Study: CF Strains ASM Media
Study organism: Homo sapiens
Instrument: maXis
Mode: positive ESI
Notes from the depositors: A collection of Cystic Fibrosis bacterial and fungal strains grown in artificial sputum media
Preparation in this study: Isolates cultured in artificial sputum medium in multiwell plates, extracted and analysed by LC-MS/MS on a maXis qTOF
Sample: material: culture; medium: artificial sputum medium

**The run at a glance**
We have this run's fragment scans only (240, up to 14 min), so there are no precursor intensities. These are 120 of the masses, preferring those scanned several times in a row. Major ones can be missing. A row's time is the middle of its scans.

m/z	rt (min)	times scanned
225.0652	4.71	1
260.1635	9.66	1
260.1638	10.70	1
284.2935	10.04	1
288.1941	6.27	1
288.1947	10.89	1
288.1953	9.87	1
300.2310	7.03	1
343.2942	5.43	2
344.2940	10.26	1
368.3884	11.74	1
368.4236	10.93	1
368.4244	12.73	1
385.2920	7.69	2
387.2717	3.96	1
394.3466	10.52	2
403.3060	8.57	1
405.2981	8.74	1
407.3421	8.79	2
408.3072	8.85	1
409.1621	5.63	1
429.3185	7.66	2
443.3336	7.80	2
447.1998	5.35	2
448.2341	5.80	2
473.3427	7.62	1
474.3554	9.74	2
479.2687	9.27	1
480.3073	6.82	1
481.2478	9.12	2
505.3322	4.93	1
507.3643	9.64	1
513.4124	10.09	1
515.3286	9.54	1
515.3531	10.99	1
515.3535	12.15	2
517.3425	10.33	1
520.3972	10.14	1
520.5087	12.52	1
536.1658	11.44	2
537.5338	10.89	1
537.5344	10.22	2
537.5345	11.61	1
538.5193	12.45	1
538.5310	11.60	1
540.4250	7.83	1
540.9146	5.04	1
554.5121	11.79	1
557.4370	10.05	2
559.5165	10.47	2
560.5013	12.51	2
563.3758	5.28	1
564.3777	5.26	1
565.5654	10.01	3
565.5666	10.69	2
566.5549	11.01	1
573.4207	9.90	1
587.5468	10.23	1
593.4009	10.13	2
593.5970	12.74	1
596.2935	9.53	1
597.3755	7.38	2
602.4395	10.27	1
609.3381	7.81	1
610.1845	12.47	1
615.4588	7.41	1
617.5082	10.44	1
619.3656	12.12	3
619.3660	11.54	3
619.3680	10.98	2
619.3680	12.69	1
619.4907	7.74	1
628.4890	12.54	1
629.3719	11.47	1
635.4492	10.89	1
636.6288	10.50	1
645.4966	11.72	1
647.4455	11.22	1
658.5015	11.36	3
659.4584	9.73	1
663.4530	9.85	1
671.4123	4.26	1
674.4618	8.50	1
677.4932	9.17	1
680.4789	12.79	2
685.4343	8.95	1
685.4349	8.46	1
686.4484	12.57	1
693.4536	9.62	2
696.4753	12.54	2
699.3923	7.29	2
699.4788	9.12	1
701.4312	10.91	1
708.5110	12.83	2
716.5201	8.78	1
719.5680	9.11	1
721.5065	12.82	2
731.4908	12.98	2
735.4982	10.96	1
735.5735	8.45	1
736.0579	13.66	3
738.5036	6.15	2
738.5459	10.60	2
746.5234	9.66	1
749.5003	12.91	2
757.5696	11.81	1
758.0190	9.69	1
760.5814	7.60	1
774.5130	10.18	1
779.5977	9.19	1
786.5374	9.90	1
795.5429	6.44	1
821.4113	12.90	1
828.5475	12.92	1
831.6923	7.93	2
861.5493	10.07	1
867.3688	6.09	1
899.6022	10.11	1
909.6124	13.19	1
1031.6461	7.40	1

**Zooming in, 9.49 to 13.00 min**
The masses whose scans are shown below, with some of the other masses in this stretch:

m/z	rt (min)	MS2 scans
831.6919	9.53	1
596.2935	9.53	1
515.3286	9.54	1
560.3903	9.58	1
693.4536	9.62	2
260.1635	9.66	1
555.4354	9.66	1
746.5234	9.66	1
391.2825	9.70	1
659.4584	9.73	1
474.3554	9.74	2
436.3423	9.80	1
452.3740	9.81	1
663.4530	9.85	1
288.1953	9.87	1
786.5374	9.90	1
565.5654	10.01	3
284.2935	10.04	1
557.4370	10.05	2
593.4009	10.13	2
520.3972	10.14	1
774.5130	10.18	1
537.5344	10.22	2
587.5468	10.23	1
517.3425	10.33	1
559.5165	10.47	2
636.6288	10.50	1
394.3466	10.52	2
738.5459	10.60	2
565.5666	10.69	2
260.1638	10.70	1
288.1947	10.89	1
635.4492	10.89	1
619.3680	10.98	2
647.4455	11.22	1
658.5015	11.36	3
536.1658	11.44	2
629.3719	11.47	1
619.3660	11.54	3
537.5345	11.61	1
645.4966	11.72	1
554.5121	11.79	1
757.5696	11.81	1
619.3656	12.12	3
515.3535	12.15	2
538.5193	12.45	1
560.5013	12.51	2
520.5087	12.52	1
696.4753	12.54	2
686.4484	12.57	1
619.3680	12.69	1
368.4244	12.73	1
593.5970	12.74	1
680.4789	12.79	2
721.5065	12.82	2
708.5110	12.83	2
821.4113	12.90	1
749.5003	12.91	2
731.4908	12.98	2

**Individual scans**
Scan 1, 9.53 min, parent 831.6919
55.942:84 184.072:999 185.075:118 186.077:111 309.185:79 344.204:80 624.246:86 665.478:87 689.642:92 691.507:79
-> Tentative composition C47H96N2O7P+.

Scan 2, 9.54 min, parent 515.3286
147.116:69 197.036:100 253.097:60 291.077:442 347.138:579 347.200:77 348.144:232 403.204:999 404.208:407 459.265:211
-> C31H48O4P+; most likely C31H47O4P as [M+H]+. No structure assigned.
Candidates for C31H47O4P [M+H]+, with the chance of each:
- CC(=O)CP(=O)(Oc1ccc(C(C)(C)C)cc1C(C)(C)C)Oc1ccc(C(C)(C)C)cc1C(C)(C)C (in silico): 6%
- CC(C)(C)c1cc2c(c(C(C)(C)C)c1)OP(=O)(O)Oc1c(cc(C(C)(C)C)cc1C(C)(C)C)CCC2: 6%
- other: 88%
Peak assignments:
- m/z 147.116 C11H15+
- m/z 197.036 C9H10O3P+
- m/z 253.097 C13H18O3P+
- m/z 291.077 C15H16O4P+
- m/z 347.138 C19H24O4P+
- m/z 403.204 C23H32O4P+
- m/z 459.265 C27H40O4P+ (C4H8 lost)

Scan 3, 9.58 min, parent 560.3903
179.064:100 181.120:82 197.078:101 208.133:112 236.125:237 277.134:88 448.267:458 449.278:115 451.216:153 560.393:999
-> Tentative composition C31H55NNaO6+. A better scan would help confirm this.
Peak assignments:
- m/z 181.120 C9H18NaO2+
- m/z 197.078 C8H14NaO4+
- m/z 208.133 C12H18NO2+
- m/z 236.125 C11H19NNaO3+
- m/z 448.267 C23H39NNaO6+
- m/z 560.393 precursor

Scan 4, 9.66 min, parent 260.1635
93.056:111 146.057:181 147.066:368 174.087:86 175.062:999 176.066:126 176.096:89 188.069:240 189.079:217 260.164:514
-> [M+H]+ of C16H21NO2; probably 2-heptyl-3-hydroxy-4(1H)-Quinolone, CCCCCCCc1nc2ccccc2c(O)c1O or a near isomer. Class: Quinolines and derivatives.
Candidates for C16H21NO2 [M+H]+, with the chance of each:
- 2-heptyl-3-hydroxy-4(1H)-Quinolone, CCCCCCCc1nc2ccccc2c(O)c1O: 43%
- other: 57%

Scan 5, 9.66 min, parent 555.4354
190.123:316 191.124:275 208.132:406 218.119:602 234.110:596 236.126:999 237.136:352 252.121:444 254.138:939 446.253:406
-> Unknown.

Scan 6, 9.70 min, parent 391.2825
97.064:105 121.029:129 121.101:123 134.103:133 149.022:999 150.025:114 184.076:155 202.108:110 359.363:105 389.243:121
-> Tentative composition C24H39O4+. Some main peaks are unassigned, so the spectrum may be mixed.

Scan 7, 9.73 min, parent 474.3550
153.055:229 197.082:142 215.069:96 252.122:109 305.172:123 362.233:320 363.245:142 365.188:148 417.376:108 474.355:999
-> Tentative composition C29H48NO4+. A better scan would help confirm this.

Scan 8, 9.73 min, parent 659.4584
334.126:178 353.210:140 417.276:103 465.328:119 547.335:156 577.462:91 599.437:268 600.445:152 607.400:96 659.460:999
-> C36H64N2NaO7+; most likely C36H64N2O7 as [M+Na]+. No structure assigned. A better scan would help confirm this.
Peak assignments:
- m/z 417.276 C24H37N2O4+
- m/z 547.335 C28H48N2NaO7+
- m/z 577.462 C34H61N2O5+ (C2H3NaO2 lost)
- m/z 599.437 C34H60N2NaO5+ (C2H4O2 lost)
- m/z 659.460 precursor

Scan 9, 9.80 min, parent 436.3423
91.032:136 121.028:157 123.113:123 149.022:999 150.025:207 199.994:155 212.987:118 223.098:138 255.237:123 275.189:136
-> Tentative composition C26H46NO4+.

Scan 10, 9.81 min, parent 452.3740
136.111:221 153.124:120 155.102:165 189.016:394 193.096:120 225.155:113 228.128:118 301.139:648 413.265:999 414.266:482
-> Tentative composition C27H50NO4+. Some main peaks are unassigned, so the spectrum may be mixed.

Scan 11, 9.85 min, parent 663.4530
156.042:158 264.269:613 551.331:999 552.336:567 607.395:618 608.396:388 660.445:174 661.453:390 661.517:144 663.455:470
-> Tentative composition C42H64O4P+.

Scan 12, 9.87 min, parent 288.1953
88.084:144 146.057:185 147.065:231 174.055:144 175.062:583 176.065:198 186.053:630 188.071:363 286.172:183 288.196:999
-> The ion is C18H26NO2+.

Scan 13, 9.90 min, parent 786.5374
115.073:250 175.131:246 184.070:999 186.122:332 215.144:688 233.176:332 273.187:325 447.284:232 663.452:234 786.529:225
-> No confident match or formula.

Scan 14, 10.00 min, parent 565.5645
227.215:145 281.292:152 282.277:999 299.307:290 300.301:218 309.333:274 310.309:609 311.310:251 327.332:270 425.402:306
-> The ion is C36H73N2O2+. A better scan would help confirm this.

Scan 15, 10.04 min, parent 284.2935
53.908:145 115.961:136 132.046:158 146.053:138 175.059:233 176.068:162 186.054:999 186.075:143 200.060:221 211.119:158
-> Tentative composition C18H38NO+. A better scan would help confirm this. Some main peaks are unassigned, so the spectrum may be mixed.

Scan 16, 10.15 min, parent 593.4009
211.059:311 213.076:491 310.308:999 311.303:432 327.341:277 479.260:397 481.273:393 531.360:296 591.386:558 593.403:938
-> The ion is C32H58NaO8+. A better scan would help confirm this.

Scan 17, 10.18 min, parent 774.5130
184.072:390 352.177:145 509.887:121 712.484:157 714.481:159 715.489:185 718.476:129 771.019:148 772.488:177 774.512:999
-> Tentative composition C44H73NO8P+. A better scan would help confirm this.
Peak assignments:
- m/z 184.072 C5H15NO4P+
- m/z 714.481 C42H69NO6P+ (C2H4O2 lost)
- m/z 718.476 C41H69NO7P+ (C3H4O lost)
- m/z 774.512 precursor

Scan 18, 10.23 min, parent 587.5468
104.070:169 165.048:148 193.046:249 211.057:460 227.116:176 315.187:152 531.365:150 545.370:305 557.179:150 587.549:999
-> Tentative composition C36H72N2NaO2+. This ion alone may not settle the call. Some main peaks are unassigned, so the spectrum may be mixed.

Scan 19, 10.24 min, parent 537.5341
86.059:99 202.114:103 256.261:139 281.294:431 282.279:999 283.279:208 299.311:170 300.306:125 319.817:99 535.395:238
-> Tentative composition C34H69N2O2+. A better scan would help confirm this.
Candidates for C34H68N2O2 [M+H]+, with the chance of each:
- N-[2-(hexadecanoylamino)ethyl]hexadecanamide, CCCCCCCCCCCCCCCC(=O)NCCNC(=O)CCCCCCCCCCCCCCC: 21%
- 2-hexyl-N-[2-(2-hexyldecanoylamino)ethyl]decanamide, CCCCCCCCC(CCCCCC)C(=O)NCCNC(=O)C(CCCCCC)CCCCCCCC: 3%
- other: 76%
Peak assignments:
- m/z 86.059 C4H8NO+
- m/z 281.294 C18H37N2+
- m/z 282.279 C18H36NO+

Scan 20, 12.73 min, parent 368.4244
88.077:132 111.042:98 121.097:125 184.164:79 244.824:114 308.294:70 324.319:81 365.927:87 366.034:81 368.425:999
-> The ion is C25H54N+. A better scan would help confirm this.

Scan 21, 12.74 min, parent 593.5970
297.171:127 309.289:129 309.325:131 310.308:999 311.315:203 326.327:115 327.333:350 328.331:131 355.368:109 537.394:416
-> Tentative composition C38H77N2O2+.

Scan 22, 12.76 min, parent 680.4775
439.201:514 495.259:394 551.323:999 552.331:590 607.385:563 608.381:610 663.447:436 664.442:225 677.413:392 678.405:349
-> Tentative composition C42H67NO4P+. A better scan would help confirm this. Some main peaks are unassigned, so the spectrum may be mixed.

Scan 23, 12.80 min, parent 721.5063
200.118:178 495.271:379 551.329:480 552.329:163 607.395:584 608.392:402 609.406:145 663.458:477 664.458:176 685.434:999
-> Tentative composition C44H70N2O4P+. This ion alone may not settle the call.

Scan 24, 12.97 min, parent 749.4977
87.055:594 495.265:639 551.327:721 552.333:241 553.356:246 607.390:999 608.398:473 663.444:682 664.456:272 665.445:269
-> Small ions: 87.055 C3H7N2O+.

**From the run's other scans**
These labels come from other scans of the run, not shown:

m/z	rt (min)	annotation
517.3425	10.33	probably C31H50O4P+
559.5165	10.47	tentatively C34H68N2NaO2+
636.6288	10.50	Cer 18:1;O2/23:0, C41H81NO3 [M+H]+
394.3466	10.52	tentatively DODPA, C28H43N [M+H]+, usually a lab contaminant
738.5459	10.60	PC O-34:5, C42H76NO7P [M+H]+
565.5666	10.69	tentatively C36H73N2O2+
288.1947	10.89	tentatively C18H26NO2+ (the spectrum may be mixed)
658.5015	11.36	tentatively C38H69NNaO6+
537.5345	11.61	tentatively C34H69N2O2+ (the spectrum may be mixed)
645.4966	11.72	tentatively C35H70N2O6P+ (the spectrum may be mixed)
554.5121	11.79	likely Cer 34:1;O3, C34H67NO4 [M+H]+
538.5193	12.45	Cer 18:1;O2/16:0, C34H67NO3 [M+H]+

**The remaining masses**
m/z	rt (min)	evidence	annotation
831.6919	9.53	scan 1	tentatively C47H96N2O7P+
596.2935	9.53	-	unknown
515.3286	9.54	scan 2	probably C31H47O4P [M+H]+
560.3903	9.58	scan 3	tentatively C31H55NNaO6+
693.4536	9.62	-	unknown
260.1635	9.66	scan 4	likely 2-heptyl-3-hydroxy-4(1H)-Quinolone or an isomer, C16H21NO2 [M+H]+
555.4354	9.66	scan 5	unknown
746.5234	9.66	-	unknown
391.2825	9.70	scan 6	tentatively C24H39O4+ (the spectrum may be mixed)
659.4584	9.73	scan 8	probably C36H64N2O7 [M+Na]+
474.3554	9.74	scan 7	tentatively C29H48NO4+
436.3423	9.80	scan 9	tentatively C26H46NO4+
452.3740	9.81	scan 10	tentatively C27H50NO4+ (the spectrum may be mixed)
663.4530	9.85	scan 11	tentatively C42H64O4P+
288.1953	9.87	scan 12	probably C18H26NO2+
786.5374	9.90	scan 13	unknown
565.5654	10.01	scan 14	probably C36H73N2O2+
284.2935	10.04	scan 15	tentatively C18H38NO+ (the spectrum may be mixed)
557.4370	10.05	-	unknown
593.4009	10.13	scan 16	probably C32H58NaO8+
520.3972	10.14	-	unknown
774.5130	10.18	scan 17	tentatively C44H73NO8P+
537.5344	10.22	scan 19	tentatively C34H69N2O2+
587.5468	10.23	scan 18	tentatively C36H72N2NaO2+ (the spectrum may be mixed)
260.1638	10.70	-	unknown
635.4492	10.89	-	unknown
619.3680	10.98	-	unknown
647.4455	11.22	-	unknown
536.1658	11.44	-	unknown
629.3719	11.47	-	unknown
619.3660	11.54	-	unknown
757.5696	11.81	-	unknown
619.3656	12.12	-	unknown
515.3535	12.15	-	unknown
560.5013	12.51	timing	probably [M+Na]+ of the molecule that gives 538.5193 (Cer 18:1;O2/16:0)
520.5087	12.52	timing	probably [M+H-H2O]+ of the molecule that gives 538.5193 (Cer 18:1;O2/16:0)
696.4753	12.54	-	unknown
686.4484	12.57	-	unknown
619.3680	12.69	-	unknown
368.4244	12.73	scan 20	probably C25H54N+
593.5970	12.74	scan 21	tentatively C38H77N2O2+
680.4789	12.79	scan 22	tentatively C42H67NO4P+ (the spectrum may be mixed)
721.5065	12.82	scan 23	tentatively C44H70N2O4P+
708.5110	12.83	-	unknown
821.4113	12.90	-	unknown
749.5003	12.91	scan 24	unknown
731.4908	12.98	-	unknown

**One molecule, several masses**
- At 12.45 min, 3 masses probably come from one molecule, Cer 18:1;O2/16:0 (C34H67NO3): 538.5193 [M+H]+, 560.5013 [M+Na]+ and 520.5087 [M+H-H2O]+.